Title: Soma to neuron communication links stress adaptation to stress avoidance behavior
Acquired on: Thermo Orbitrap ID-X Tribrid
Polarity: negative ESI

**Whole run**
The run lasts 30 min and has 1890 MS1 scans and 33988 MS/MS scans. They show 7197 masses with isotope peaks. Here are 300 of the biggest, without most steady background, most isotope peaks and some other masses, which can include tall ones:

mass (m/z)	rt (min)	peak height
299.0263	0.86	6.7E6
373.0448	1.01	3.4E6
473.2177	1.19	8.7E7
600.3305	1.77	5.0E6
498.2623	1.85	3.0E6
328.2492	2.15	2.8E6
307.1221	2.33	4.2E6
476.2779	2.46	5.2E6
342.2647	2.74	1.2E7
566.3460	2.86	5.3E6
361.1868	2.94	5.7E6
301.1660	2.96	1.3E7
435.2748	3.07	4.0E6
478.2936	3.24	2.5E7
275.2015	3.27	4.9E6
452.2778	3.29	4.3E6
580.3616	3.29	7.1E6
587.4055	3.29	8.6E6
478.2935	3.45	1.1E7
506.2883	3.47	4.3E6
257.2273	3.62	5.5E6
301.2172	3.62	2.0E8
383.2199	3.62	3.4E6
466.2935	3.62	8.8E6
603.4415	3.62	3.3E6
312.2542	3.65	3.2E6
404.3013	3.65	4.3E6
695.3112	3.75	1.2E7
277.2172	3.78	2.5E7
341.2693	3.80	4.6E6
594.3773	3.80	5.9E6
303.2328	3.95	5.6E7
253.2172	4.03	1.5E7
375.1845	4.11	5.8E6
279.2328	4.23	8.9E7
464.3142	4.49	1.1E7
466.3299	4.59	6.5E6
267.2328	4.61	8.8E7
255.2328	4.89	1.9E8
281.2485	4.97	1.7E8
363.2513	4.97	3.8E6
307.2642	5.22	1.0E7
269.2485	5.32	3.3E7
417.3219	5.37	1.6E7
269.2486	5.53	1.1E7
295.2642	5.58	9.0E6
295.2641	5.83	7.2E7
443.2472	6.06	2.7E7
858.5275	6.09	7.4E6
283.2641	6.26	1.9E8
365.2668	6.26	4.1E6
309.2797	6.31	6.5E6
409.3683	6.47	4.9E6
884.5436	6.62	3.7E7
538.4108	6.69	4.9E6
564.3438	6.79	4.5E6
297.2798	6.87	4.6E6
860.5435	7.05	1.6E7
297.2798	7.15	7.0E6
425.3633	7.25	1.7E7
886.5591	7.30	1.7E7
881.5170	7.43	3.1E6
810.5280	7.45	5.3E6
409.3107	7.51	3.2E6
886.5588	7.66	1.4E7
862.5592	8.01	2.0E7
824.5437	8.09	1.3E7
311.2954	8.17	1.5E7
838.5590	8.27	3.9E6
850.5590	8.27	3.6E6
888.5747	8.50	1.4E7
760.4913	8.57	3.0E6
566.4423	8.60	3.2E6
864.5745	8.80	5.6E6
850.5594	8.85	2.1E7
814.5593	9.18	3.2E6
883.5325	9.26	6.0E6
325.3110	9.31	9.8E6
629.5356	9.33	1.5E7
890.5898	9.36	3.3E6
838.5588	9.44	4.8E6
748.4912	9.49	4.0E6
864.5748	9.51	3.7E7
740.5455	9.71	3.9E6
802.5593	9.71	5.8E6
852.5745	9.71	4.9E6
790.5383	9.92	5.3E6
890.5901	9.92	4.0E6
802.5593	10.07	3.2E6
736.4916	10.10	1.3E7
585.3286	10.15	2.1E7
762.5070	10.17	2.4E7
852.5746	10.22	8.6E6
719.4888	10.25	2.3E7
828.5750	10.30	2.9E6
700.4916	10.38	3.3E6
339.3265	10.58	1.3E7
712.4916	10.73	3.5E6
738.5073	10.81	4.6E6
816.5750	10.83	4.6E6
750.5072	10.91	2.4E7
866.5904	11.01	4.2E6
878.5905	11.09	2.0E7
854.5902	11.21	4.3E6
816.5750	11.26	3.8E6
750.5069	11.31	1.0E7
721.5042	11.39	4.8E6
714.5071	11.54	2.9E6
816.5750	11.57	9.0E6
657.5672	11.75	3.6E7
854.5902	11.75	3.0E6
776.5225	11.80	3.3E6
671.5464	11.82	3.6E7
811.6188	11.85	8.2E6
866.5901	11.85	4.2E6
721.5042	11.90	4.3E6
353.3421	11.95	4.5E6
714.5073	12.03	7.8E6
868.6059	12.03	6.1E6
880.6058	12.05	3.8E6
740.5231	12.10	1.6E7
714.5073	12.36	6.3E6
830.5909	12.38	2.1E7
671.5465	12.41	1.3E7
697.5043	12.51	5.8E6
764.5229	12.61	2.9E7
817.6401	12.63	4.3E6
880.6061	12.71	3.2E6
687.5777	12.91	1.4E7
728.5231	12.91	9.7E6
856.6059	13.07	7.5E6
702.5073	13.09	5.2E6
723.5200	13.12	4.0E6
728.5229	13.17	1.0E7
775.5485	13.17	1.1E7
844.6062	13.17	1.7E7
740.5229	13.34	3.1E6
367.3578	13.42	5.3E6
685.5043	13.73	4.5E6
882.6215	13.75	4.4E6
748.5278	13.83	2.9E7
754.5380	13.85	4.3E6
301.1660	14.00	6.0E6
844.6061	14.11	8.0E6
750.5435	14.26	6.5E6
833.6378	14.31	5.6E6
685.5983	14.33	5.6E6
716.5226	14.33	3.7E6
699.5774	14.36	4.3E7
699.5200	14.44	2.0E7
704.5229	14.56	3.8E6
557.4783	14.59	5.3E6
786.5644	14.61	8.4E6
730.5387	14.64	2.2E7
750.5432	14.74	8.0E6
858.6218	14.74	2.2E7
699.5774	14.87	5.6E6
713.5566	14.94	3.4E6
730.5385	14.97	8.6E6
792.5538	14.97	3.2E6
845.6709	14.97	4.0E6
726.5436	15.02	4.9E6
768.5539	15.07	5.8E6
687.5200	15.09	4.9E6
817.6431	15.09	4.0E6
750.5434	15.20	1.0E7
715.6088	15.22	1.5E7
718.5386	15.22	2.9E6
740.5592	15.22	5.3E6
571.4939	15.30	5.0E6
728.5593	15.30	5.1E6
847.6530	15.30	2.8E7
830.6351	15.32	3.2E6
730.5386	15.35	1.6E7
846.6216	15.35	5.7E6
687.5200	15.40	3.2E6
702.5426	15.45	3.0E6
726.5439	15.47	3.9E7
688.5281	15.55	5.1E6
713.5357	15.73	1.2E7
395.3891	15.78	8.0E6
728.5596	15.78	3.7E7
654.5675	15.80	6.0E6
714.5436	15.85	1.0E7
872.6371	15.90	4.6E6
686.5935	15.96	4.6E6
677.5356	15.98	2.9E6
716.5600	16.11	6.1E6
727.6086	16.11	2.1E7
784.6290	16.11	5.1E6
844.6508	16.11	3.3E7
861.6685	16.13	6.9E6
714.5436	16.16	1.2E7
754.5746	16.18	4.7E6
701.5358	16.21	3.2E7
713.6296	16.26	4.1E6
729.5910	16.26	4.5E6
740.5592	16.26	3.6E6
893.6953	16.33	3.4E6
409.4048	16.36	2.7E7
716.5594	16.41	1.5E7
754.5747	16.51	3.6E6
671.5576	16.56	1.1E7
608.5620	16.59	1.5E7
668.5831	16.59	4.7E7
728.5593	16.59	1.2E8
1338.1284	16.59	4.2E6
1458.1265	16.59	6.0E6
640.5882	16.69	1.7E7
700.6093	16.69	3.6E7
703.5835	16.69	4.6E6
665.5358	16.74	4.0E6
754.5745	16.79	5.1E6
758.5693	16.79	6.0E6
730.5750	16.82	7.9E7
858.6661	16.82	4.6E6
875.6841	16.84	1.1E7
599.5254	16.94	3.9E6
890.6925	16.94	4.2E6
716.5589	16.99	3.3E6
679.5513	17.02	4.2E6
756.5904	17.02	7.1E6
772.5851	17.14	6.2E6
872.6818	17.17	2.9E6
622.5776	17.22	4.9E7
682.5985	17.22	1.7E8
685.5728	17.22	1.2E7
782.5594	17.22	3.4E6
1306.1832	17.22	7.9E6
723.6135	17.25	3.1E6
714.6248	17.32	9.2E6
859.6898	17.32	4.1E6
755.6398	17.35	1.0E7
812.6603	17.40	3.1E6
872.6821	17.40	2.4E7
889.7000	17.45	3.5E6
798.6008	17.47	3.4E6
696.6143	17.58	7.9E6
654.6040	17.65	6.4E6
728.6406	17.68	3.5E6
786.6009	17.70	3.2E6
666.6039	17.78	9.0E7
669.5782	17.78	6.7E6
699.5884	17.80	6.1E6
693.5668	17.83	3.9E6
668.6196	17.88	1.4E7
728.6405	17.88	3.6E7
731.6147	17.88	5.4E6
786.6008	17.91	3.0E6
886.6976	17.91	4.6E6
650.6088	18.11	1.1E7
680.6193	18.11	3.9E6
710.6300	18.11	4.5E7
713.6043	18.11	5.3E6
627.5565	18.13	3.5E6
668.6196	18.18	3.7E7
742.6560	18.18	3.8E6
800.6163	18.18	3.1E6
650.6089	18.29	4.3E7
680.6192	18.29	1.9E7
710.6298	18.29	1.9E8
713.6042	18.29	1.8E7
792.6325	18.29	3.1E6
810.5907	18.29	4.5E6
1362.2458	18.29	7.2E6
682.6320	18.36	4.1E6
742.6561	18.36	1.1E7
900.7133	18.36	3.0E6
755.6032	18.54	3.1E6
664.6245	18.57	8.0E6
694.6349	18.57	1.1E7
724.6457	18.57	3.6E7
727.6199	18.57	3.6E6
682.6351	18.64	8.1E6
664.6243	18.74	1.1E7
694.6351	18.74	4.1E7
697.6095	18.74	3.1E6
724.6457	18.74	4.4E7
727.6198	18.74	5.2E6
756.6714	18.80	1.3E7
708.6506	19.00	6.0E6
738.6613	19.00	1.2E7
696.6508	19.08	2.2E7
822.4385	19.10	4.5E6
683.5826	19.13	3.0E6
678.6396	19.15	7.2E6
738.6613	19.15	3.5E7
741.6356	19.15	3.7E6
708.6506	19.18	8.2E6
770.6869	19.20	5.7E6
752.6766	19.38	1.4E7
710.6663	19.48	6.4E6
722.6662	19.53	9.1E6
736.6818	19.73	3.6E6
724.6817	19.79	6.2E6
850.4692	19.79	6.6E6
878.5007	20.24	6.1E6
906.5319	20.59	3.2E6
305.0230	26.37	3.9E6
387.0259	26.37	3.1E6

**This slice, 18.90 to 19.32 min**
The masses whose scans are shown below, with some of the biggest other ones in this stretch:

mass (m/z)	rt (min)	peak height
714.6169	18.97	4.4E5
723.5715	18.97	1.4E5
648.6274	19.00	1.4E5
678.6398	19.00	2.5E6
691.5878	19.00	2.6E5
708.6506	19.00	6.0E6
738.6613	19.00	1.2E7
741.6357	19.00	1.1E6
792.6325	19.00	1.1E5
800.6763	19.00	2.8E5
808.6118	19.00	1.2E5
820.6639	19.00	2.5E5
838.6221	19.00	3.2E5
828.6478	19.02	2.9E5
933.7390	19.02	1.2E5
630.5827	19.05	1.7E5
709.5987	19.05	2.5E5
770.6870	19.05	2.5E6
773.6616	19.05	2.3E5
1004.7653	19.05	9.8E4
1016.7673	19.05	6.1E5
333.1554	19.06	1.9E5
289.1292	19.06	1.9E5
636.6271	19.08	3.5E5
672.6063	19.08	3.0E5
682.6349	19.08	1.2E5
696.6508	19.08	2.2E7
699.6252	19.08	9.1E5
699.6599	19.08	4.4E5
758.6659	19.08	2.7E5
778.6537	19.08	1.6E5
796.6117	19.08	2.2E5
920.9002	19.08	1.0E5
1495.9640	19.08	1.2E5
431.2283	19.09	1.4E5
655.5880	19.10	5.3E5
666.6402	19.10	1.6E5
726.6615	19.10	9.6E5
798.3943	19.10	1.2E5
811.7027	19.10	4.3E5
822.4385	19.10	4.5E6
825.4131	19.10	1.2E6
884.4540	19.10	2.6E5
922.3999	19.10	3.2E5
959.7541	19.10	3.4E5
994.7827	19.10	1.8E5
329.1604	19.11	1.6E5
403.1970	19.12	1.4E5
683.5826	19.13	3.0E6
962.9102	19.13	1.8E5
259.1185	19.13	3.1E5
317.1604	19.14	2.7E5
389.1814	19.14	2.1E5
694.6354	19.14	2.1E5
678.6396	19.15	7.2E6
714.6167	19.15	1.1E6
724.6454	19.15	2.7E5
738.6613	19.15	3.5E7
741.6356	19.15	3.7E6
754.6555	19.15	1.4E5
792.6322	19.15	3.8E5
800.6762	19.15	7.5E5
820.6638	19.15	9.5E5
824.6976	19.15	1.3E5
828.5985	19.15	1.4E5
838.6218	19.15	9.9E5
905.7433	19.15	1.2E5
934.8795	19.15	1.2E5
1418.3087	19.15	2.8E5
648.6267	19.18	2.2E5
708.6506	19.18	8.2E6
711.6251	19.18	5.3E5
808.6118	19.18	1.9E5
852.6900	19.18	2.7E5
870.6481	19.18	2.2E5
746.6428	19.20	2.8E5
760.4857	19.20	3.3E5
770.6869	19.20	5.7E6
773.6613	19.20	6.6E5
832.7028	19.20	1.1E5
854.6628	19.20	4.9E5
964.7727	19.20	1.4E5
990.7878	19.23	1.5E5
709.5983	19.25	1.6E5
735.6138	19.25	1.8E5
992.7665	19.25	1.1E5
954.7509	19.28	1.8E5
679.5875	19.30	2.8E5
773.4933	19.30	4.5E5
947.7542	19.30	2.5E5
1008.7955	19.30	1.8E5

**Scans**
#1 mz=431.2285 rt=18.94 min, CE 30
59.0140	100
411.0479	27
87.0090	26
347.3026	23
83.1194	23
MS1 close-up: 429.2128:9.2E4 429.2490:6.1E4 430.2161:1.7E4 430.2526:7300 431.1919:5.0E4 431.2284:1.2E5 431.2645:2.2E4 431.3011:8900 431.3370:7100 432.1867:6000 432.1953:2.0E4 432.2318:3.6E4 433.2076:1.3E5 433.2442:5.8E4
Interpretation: Ion formula C21H35O9-; adduct and structure open. This scan alone may not settle the call. Estimated probability 0.95.
Assigned peaks:
87.0090: C3H3O3-
59.0140: C2H3O2-

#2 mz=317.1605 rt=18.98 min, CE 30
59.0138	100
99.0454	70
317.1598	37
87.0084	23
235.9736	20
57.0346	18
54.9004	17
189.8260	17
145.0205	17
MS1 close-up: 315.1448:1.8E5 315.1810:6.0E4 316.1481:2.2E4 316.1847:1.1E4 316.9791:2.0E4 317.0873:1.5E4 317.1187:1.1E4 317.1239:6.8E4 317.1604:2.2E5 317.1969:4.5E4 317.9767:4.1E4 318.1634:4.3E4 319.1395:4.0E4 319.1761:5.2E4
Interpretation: Ion formula probably C15H25O7-. Estimated probability 0.84.
Assigned peaks:
317.1598: C15H25O7- precursor
99.0454: C5H7O2-
87.0084: C3H3O3-
59.0138: C2H3O2-
57.0346: C3H5O-

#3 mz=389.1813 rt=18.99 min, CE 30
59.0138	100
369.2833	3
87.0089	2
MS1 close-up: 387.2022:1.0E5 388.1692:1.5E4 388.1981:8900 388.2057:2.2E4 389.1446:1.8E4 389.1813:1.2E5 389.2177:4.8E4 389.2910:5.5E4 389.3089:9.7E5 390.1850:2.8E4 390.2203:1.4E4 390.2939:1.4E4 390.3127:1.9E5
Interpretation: Ion formula probably C18H29O9-. Estimated probability 0.67. The spectrum may be mixed.
Assigned peaks:
59.0138: C2H3O2-

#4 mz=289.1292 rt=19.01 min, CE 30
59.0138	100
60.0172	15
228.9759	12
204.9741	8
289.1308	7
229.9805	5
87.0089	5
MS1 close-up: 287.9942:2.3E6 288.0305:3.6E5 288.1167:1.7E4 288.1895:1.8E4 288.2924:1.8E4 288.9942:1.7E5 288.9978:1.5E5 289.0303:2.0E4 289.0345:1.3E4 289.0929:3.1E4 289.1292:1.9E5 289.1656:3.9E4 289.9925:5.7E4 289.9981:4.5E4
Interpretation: Ion formula probably C13H21O7-. This scan alone may not settle the call. Estimated probability 0.79. The spectrum may be mixed.
Assigned peaks:
289.1308: C13H21O7- precursor
87.0089: C3H3O3-
59.0138: C2H3O2-

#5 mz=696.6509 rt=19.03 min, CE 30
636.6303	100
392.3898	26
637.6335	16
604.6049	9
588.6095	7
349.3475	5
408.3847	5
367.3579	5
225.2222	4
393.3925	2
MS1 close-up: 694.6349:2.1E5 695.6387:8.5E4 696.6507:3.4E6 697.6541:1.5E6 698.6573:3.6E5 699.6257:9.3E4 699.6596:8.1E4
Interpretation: Lipid Cer 41:0;O2 (C41H83NO3, [M+CH3COO]-); chains and positions are not fixed. Estimated probability 0.97.
Assigned peaks:
636.6303: C41H82NO3-
604.6049: C40H78NO2-
588.6095: C40H78NO-
408.3847: C26H50NO2-
392.3898: C26H50NO-
367.3579: C24H47O2-
349.3475: C24H45O-

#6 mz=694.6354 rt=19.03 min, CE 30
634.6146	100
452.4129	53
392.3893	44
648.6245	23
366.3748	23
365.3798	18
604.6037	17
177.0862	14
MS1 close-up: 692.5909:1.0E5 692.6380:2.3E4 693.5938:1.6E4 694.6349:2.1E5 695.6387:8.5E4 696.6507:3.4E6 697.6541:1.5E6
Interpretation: Ion formula C43H84NO5-; adduct and structure open. This scan alone may not settle the call. Estimated probability 0.91.
Assigned peaks:
634.6146: C41H80NO3-
604.6037: C40H78NO2-
392.3893: C26H50NO-
366.3748: C24H48NO-
365.3798: C25H49O-

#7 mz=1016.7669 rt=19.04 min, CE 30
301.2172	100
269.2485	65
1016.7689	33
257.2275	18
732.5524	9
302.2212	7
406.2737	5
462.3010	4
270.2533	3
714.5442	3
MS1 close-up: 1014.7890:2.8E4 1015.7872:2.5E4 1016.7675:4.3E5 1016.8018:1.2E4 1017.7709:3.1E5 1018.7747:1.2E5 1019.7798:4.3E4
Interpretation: Likely formula C60H108NO9P ([M-H]-, ion C60H107NO9P-). Estimated probability 0.98.
Assigned peaks:
1016.7689: C60H107NO9P- precursor
406.2737: C20H41NO5P-
301.2172: C20H29O2-
269.2485: C17H33O2-
257.2275: C19H29-
Chance of each structure for C60H108NO9P [M-H]-:
CCC=CCC=CCC=CCC=CCC=CCCCC(=O)OC(COC(=O)CCCCCCCCCCCCCCCC)COP(=O)(O)OCCNC(=O)CCCCCCCCCCCCCCCCC: 0.50
CCC=CCC=CCC=CCC=CCC=CCCCC(=O)OCC(COP(=O)(O)OCCNC(=O)CCCCCCCCCCCCCCCCC)OC(=O)CCCCCCCCCCCCCCCC: 0.15
not listed: 0.35

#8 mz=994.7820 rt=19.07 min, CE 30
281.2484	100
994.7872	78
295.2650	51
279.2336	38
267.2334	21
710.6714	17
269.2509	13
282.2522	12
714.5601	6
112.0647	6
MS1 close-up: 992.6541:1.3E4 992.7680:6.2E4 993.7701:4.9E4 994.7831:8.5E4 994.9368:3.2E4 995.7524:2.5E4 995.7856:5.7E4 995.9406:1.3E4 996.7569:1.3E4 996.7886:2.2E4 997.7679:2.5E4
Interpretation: Ion formula probably C58H109NO9P-. Estimated probability 0.64.
Assigned peaks:
994.7872: C58H109NO9P- precursor
295.2650: C19H35O2-
281.2484: C18H33O2-
279.2336: C18H31O2-
267.2334: C17H31O2-
Chance of each structure for C58H110NO9P [M-H]-:
CCCCCCCC=CCCCCCCCC(=O)OCC(COP(=O)(O)OCCNC(=O)CCCCCCCCCCCCCCCCC)OC(=O)CCCCCCCC=CCCCCCCCC (in silico): 0.11
CCCCCCCC=CCCCCCCCC(=O)OC(COC(=O)CCCCCCCC=CCCCCCCCC)COP(=O)(O)OCCNC(=O)CCCCCCCCCCCCCCCCC (in silico): 0.04
not listed: 0.85

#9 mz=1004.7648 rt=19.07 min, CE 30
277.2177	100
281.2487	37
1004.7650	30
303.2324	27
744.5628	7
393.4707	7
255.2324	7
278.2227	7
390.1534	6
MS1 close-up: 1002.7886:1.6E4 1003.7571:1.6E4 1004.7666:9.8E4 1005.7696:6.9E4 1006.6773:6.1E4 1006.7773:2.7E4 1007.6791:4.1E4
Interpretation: Ion formula probably C59H107NO9P-. Estimated probability 0.54.
Assigned peaks:
1004.7650: C59H107NO9P- precursor
303.2324: C20H31O2-
281.2487: C18H33O2-
277.2177: C18H29O2-
255.2324: C16H31O2-
Chance of each structure for C59H108NO9P [M-H]-:
CCC=CCC=CCC=CCCCCCCCC(=O)OCC(COP(=O)(O)OCCNC(=O)CCCCCCCCCCCCCCCCC)OC(=O)CCCCC=CCCCCCCCCCCC: 0.13
not listed: 0.87

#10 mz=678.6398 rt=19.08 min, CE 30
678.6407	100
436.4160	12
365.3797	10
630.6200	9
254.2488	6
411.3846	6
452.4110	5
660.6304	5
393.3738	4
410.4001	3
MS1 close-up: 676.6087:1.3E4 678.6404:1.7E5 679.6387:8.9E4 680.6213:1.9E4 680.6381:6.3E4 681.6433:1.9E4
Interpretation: Ion formula C43H84NO4-; adduct and structure open. Estimated probability 1.00. Likely class: Sphingolipids.
Assigned peaks:
678.6407: C43H84NO4- precursor
660.6304: C43H82NO3-
630.6200: C42H80NO2-
452.4110: C28H54NO3-
436.4160: C28H54NO2-
411.3846: C26H51O3-
410.4001: C26H52NO2-
393.3738: C26H49O2-
365.3797: C25H49O-
254.2488: C16H32NO-

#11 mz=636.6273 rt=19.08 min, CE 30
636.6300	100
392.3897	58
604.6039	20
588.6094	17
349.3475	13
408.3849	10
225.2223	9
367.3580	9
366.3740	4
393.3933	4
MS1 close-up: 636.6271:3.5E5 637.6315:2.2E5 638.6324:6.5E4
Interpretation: Ion formula C41H82NO3-; adduct and structure open. Estimated probability 0.97.
Assigned peaks:
636.6300: C41H82NO3- precursor
604.6039: C40H78NO2-
588.6094: C40H78NO-
408.3849: C26H50NO2-
392.3897: C26H50NO-
367.3580: C24H47O2-
366.3740: C24H48NO-
349.3475: C24H45O-
225.2223: C15H29O-

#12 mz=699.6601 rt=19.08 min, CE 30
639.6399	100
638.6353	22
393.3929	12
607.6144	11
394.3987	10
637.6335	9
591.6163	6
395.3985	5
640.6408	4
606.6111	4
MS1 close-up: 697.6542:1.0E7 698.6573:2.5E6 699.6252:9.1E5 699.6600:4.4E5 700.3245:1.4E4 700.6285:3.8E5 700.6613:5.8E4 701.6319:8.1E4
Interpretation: Likely inorganic or metal-containing ion. Estimated probability 0.80. The spectrum may be mixed.

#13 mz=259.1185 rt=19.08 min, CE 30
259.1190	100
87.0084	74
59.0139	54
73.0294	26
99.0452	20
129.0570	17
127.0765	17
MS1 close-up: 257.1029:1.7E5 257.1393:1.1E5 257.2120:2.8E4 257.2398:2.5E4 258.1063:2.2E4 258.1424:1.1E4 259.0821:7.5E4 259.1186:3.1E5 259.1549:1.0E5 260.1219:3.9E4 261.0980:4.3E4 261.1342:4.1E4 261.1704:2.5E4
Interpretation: Ion formula C12H19O6-; adduct and structure open. Estimated probability 1.00.
Assigned peaks:
259.1190: C12H19O6- precursor
127.0765: C7H11O2-
99.0452: C5H7O2-
87.0084: C3H3O3-
73.0294: C3H5O2-
59.0139: C2H3O2-

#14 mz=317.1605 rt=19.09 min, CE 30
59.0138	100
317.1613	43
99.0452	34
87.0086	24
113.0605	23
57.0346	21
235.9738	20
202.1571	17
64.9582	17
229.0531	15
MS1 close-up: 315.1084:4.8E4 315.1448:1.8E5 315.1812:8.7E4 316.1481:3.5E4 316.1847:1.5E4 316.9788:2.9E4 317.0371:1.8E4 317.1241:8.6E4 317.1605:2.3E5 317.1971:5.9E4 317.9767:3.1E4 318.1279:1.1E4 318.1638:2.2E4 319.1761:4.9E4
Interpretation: Ion formula C15H25O7-; adduct and structure open. Estimated probability 0.92.
Assigned peaks:
317.1613: C15H25O7- precursor
113.0605: C6H9O2-
99.0452: C5H7O2-
87.0086: C3H3O3-
59.0138: C2H3O2-
57.0346: C3H5O-

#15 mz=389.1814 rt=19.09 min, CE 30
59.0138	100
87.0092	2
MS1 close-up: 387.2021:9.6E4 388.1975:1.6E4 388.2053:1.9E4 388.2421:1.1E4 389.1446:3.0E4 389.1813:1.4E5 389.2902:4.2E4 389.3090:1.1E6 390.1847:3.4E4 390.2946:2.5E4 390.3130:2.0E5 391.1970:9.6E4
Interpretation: Ion formula C18H29O9-; adduct and structure open. Estimated probability 0.95.
Assigned peaks:
59.0138: C2H3O2-

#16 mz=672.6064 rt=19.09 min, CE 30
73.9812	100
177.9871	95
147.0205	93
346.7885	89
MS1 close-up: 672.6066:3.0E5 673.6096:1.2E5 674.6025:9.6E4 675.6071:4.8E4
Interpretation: Appears at about the same time as scan 5, and the two masses fit one molecule, C41H83NO3, as [M+CH3COO]- there and [M+Cl]- here. Going by this scan only: Likely inorganic or metal-containing ion. Estimated probability 0.65.

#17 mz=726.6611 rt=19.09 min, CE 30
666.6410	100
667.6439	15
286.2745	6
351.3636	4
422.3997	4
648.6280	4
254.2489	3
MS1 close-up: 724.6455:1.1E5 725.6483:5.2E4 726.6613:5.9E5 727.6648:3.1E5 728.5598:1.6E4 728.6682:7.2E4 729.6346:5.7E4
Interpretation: Likely formula C42H85NO4 ([M+CH3COO]-, ion C44H88NO6-). Estimated probability 0.99. Likely class: Sphingolipids.
Assigned peaks:
666.6410: C42H84NO4-
351.3636: C24H47O-
286.2745: C17H36NO2-

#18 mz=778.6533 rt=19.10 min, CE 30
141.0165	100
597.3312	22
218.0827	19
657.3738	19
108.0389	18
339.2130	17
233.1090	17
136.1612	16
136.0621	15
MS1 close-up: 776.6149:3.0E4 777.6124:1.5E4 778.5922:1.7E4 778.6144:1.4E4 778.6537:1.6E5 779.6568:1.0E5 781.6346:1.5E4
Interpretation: Ion formula probably C45H89NNaO7-. This ion alone may not settle the call.

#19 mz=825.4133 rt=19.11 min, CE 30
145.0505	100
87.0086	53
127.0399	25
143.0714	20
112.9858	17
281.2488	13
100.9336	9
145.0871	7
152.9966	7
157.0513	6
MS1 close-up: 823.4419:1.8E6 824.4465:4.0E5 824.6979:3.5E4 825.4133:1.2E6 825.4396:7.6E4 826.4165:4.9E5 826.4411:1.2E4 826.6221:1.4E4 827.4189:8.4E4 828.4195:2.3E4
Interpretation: Not annotated.

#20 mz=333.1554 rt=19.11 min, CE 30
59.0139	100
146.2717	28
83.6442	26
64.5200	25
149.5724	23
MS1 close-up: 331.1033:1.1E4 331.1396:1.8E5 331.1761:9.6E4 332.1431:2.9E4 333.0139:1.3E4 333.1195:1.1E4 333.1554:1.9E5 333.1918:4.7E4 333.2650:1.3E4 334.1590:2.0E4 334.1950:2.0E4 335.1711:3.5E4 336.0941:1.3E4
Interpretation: Ion formula C15H25O8-; adduct and structure open. This scan alone may not settle the call. Much of the strong signal is not assigned to this ion.

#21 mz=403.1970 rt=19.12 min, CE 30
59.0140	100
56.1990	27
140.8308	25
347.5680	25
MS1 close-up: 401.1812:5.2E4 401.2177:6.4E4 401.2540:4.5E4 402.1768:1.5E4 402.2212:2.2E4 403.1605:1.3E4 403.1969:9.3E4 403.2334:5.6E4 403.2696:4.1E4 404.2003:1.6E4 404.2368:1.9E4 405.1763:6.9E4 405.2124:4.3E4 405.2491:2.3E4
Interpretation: Ion formula C19H31O9-; adduct and structure open. This scan alone may not settle the call. Estimated probability 0.95. The spectrum may be mixed.
Assigned peaks:
59.0140: C2H3O2-

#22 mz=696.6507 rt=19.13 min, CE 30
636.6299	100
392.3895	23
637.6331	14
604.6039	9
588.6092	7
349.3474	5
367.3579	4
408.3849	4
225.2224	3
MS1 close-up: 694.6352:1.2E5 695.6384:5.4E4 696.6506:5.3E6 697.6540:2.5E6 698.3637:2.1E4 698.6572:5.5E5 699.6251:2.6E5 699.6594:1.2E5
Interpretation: Lipid Cer 41:0;O2 (C41H83NO3, [M+CH3COO]-); chains and positions are not fixed. Estimated probability 0.97.
Assigned peaks:
636.6299: C41H82NO3-
604.6039: C40H78NO2-
588.6092: C40H78NO-
408.3849: C26H50NO2-
392.3895: C26H50NO-
367.3579: C24H47O2-
349.3474: C24H45O-

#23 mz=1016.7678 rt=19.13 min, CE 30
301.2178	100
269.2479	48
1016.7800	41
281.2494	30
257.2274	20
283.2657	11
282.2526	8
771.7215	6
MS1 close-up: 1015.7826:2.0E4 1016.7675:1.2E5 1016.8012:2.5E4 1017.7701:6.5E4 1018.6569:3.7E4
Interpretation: Likely formula C60H108NO9P ([M-H]-, ion C60H107NO9P-). Estimated probability 0.96.
Assigned peaks:
1016.7800: C60H107NO9P- precursor
771.7215: C51H95O4-
301.2178: C20H29O2-
281.2494: C18H33O2-
269.2479: C17H33O2-
257.2274: C19H29-
Chance of each structure for C60H108NO9P [M-H]-:
CCC=CCC=CCC=CCC=CCC=CCCCC(=O)OC(COC(=O)CCCCCCCCCCCCCCCC)COP(=O)(O)OCCNC(=O)CCCCCCCCCCCCCCCCC: 0.50
CCC=CCC=CCC=CCC=CCC=CCCCC(=O)OCC(COP(=O)(O)OCCNC(=O)CCCCCCCCCCCCCCCCC)OC(=O)CCCCCCCCCCCCCCCC: 0.15
not listed: 0.35

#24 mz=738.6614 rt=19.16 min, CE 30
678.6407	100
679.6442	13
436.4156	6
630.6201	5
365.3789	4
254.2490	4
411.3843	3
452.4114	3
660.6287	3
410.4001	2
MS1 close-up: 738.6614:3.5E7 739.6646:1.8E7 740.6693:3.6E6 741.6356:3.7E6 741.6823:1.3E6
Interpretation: Ion formula C45H88NO6-; adduct and structure open. Estimated probability 0.99. Likely class: Sphingolipids.
Assigned peaks:
678.6407: C43H84NO4-
630.6201: C42H80NO2-
436.4156: C28H54NO2-
365.3789: C25H49O-
254.2490: C16H32NO-

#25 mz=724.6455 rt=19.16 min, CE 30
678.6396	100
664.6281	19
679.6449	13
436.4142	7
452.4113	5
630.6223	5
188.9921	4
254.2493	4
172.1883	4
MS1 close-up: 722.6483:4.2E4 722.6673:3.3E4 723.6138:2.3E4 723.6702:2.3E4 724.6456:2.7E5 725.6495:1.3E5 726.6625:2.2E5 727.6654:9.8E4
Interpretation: Comes out with scan 10, and together they fit one molecule, C43H85NO4, as [M-H]- there and [M+HCOO]- here. That would make the ion C44H86NO6-.
Assigned peaks:
678.6396: C43H84NO4-
452.4113: C28H54NO3-
254.2493: C16H32NO-

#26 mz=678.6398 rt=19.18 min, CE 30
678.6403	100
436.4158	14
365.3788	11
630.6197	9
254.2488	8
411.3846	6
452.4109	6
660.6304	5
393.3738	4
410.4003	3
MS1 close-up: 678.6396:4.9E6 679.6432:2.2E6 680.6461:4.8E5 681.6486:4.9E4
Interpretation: Appears at about the same time as scan 24, and together they fit one molecule, C43H85NO4, as [M+CH3COO]- there and [M-H]- here. That would make the ion C43H84NO4-.
Assigned peaks:
678.6403: C43H84NO4- precursor
660.6304: C43H82NO3-
630.6197: C42H80NO2-
452.4109: C28H54NO3-
436.4158: C28H54NO2-
411.3846: C26H51O3-
410.4003: C26H52NO2-
393.3738: C26H49O2-
365.3788: C25H49O-
254.2488: C16H32NO-

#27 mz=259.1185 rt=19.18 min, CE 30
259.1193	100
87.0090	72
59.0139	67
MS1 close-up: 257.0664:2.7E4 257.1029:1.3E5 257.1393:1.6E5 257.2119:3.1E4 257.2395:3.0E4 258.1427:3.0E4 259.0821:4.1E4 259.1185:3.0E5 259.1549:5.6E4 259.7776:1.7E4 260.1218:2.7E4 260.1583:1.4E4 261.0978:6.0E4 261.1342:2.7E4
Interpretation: Ion formula C12H19O6-; adduct and structure open. Estimated probability 0.98.
Assigned peaks:
259.1193: C12H19O6- precursor
87.0090: C3H3O3-
59.0139: C2H3O2-

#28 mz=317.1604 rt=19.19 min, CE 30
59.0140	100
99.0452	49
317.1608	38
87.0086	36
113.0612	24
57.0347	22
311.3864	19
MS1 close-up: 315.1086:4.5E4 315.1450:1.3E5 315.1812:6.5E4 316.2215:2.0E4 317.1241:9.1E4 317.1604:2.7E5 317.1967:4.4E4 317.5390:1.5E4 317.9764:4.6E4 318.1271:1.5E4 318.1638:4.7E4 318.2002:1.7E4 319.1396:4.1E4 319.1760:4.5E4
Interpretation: Ion formula C15H25O7-; adduct and structure open. Estimated probability 0.92.
Assigned peaks:
317.1608: C15H25O7- precursor
113.0612: C6H9O2-
99.0452: C5H7O2-
87.0086: C3H3O3-
59.0140: C2H3O2-
57.0347: C3H5O-

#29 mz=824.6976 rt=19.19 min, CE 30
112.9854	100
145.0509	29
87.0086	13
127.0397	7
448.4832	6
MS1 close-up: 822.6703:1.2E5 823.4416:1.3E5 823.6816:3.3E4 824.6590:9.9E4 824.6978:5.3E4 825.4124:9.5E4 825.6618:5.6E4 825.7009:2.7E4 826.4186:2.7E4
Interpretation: No confident match or formula. The spectrum may be mixed.

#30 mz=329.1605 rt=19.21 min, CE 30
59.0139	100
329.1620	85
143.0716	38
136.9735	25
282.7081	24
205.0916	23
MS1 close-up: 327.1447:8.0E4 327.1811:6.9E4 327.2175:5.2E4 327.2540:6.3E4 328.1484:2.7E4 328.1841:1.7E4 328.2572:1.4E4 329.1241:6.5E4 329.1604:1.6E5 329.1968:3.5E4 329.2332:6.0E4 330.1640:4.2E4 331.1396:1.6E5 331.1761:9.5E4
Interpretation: Ion formula probably C16H25O7-. Estimated probability 0.53.
Assigned peaks:
329.1620: C16H25O7- precursor
143.0716: C7H11O3-
59.0139: C2H3O2-

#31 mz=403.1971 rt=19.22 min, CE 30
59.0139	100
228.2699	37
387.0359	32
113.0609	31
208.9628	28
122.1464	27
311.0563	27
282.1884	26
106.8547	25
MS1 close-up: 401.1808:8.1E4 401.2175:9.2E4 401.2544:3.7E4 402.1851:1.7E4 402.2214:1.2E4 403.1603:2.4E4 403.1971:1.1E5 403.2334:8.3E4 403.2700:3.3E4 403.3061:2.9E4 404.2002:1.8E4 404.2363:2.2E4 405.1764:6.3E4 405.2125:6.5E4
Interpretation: Ion formula probably C19H31O9-. This scan alone may not settle the call. Much of the strong signal is not assigned to this ion. The spectrum may be mixed.

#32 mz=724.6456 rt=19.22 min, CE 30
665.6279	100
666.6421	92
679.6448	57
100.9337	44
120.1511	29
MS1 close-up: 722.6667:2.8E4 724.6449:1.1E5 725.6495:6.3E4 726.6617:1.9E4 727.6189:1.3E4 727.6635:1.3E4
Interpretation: Comes out with scan 10, and together they fit one molecule, C43H85NO4, as [M-H]- there and [M+HCOO]- here. That would make the ion C44H86NO6-.

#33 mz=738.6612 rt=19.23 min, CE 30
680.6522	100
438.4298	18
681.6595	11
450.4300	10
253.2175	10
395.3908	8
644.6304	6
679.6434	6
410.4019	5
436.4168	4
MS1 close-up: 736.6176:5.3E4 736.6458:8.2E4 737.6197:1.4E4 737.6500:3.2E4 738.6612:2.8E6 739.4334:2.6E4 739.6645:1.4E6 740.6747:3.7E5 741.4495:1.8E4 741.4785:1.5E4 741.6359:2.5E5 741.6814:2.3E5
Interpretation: Ion formula probably C45H88NO6-.

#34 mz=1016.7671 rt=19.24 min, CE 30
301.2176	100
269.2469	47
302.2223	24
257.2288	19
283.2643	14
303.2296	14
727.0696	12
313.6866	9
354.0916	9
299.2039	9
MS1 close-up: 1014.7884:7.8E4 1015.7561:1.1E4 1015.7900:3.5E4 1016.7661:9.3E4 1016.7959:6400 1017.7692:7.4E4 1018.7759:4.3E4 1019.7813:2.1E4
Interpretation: Ion formula probably C60H107NO9P-. This scan alone may not settle the call.

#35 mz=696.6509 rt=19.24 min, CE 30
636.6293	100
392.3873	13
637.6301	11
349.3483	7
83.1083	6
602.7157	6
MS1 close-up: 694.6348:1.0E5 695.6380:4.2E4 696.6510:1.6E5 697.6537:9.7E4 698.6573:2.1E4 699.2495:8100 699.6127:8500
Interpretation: Lipid Cer 41:0;O2 (C41H83NO3, [M+CH3COO]-); chains and positions are not fixed. Estimated probability 0.95.
Assigned peaks:
636.6293: C41H82NO3-
349.3483: C24H45O-

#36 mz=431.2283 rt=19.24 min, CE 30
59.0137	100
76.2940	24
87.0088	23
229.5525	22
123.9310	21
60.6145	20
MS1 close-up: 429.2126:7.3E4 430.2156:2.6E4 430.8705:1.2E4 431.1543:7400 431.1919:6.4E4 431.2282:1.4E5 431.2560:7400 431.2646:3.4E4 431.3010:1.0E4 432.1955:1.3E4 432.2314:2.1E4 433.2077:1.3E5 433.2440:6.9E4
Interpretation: Ion formula C21H35O9-; adduct and structure open. This scan alone may not settle the call. Estimated probability 0.94. The spectrum may be mixed.
Assigned peaks:
87.0088: C3H3O3-
59.0137: C2H3O2-

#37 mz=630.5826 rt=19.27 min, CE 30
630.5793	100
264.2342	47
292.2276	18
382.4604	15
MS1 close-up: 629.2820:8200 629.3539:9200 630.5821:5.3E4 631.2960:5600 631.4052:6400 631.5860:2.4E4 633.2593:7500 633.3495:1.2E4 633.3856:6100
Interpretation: Likely the lipid Cer 41:3;O2 (C41H77NO3, [M-H]-). Estimated probability 0.72.
Assigned peaks:
630.5793: C41H76NO3- precursor
292.2276: C18H30NO2-
264.2342: C17H30NO-

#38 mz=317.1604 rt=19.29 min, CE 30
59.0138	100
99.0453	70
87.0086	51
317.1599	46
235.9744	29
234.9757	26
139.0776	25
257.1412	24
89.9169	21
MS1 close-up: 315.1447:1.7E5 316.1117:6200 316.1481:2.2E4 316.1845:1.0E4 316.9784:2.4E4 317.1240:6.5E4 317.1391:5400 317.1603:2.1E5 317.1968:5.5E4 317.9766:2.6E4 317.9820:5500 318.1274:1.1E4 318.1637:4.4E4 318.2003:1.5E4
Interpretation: Ion formula probably C15H25O7-. Estimated probability 0.84.
Assigned peaks:
317.1599: C15H25O7- precursor
99.0453: C5H7O2-
87.0086: C3H3O3-
59.0138: C2H3O2-

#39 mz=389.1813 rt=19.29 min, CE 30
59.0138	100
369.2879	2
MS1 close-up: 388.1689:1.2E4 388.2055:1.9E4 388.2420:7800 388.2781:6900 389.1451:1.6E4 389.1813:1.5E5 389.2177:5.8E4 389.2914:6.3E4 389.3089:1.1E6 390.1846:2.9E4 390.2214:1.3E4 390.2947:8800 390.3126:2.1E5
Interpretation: Ion formula probably C18H29O9-. Estimated probability 0.67. The spectrum may be mixed.
Assigned peaks:
59.0138: C2H3O2-

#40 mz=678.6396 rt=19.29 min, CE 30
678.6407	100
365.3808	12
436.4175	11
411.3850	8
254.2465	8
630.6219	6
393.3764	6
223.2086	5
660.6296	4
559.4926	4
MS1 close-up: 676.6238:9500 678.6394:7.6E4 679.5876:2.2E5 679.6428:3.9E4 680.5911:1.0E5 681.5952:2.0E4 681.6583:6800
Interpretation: Appears at about the same time as scan 24, and the two masses fit one molecule, C43H85NO4, as [M+CH3COO]- there and [M-H]- here. That would make the ion C43H84NO4-.

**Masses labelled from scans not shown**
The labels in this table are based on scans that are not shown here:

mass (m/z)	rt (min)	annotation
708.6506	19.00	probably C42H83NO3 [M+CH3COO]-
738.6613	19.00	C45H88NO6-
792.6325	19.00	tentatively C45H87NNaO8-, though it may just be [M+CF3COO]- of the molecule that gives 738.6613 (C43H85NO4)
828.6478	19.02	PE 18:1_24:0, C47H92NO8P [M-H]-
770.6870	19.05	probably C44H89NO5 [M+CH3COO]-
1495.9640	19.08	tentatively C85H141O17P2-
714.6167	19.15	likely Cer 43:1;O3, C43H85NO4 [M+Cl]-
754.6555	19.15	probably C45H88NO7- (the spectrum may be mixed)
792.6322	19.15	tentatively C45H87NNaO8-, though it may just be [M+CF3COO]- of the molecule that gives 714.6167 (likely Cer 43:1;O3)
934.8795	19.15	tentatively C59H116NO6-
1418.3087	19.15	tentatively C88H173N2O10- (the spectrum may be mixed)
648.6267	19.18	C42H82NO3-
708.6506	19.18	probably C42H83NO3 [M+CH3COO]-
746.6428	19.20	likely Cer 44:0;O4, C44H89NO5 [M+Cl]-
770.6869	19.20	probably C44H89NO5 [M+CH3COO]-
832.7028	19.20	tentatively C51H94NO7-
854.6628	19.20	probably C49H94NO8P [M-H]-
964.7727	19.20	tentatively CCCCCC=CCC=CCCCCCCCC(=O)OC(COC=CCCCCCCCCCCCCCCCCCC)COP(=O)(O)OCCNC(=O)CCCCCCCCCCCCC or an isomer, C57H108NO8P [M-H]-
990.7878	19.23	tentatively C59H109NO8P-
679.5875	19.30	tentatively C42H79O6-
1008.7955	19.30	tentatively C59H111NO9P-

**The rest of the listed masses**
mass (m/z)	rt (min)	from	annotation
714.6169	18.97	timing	probably [M+Cl]- of the molecule that gives 738.6613 (C43H85NO4)
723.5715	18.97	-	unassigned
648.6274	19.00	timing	probably [M-H]- of the molecule that gives 708.6506 (C42H83NO3)
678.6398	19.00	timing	probably [M-H]- of the molecule that gives 738.6613 (C43H85NO4)
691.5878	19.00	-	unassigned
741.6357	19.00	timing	probably [M+NO3]- of the molecule that gives 738.6613 (C43H85NO4)
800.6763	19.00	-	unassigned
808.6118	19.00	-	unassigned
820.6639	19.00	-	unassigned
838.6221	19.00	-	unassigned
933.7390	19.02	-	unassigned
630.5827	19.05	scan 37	likely Cer 41:3;O2, C41H77NO3 [M-H]-
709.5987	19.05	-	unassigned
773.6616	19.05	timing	probably [M+NO3]- of the molecule that gives 770.6870 (C44H89NO5)
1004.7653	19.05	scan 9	tentatively C59H107NO9P-
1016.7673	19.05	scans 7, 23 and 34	probably C60H108NO9P [M-H]-
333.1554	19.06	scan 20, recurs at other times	probably C15H25O8- (the spectrum may be mixed) (perhaps background, or a peak's tail)
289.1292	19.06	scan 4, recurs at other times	tentatively C13H21O7- (the spectrum may be mixed) (perhaps background, or a peak's tail)
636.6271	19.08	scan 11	C41H82NO3-
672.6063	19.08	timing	probably [M+Cl]- of the molecule that gives 696.6508 (Cer 41:0;O2)
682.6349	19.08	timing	probably [M+HCOO]- of the molecule that gives 696.6508 (Cer 41:0;O2)
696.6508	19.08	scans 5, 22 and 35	Cer 41:0;O2, C41H83NO3 [M+CH3COO]-
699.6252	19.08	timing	probably [M+NO3]- of the molecule that gives 696.6508 (Cer 41:0;O2)
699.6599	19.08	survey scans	probably an isotope peak of 696.6508
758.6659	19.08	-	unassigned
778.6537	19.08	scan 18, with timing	probably [M-H+HCOONa]- of the molecule that gives 770.6870 (C44H89NO5)
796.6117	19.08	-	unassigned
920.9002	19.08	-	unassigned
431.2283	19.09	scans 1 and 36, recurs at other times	probably C21H35O9- (perhaps background, or a peak's tail)
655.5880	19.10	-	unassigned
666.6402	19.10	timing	probably [M-H]- of the molecule that gives 726.6615 (C42H85NO4)
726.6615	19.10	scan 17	probably C42H85NO4 [M+CH3COO]-
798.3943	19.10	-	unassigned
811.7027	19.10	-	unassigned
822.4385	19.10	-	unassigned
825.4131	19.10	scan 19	unassigned
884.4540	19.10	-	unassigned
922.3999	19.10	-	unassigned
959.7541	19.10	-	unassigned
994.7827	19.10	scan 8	tentatively C58H109NO9P-
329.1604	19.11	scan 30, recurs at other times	tentatively C16H25O7- (perhaps background, or a peak's tail)
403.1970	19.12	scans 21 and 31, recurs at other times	probably C19H31O9- (the spectrum may be mixed) (perhaps background, or a peak's tail)
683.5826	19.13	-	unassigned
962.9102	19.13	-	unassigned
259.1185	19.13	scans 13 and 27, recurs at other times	C12H19O6- (perhaps background, or a peak's tail)
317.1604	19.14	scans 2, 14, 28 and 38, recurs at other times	tentatively C15H25O7- (perhaps background, or a peak's tail)
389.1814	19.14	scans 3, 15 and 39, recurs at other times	tentatively C18H29O9- (the spectrum may be mixed) (perhaps background, or a peak's tail)
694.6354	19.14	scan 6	probably C43H84NO5-
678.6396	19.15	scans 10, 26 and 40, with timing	probably [M-H]- of the molecule that gives 714.6167 (likely Cer 43:1;O3)
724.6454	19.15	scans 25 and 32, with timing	probably [M+HCOO]- of the molecule that gives 714.6167 (likely Cer 43:1;O3)
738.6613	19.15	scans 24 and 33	C45H88NO6-
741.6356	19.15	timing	probably [M+NO3]- of the molecule that gives 714.6167 (likely Cer 43:1;O3)
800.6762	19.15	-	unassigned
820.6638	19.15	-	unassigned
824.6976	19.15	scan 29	unassigned
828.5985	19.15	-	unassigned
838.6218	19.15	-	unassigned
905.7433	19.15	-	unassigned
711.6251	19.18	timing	probably [M+NO3]- of the molecule that gives 708.6506 (C42H83NO3)
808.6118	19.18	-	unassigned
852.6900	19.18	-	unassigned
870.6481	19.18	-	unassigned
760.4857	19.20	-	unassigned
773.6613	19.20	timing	probably [M+NO3]- of the molecule that gives 746.6428 (likely Cer 44:0;O4)
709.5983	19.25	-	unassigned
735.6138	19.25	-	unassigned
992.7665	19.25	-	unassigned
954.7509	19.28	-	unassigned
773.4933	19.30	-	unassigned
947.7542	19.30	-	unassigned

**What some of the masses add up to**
- At 19.00 min, 2 masses probably come from one molecule, C42H83NO3: 708.6506 [M+CH3COO]- and 648.6274 [M-H]-.
- At 19.00 min, 4 masses probably come from one molecule, C43H85NO4: 738.6613 [M+CH3COO]-, 678.6398 [M-H]-, 714.6169 [M+Cl]- and 741.6357 [M+NO3]-.
- At 19.05 min, 3 masses probably come from one molecule, C44H89NO5: 770.6870 [M+CH3COO]-, 773.6616 [M+NO3]- and 778.6537 [M-H+HCOONa]-.
- At 19.08 min, 4 masses probably come from one molecule, Cer 41:0;O2 (C41H83NO3): 696.6508 [M+CH3COO]-, 682.6349 [M+HCOO]-, 672.6063 [M+Cl]- and 699.6252 [M+NO3]-.
- At 19.10 min, 2 masses probably come from one molecule, C42H85NO4: 726.6615 [M+CH3COO]- and 666.6402 [M-H]-.
- At 19.15 min, 4 masses probably come from one molecule, likely Cer 43:1;O3 (C43H85NO4): 714.6167 [M+Cl]-, 678.6396 [M-H]-, 724.6454 [M+HCOO]- and 741.6356 [M+NO3]-.
- At 19.18 min, 2 masses probably come from one molecule, C42H83NO3: 708.6506 [M+CH3COO]- and 711.6251 [M+NO3]-.
- At 19.20 min, 2 masses probably come from one molecule, likely Cer 44:0;O4 (C44H89NO5): 746.6428 [M+Cl]- and 773.6613 [M+NO3]-.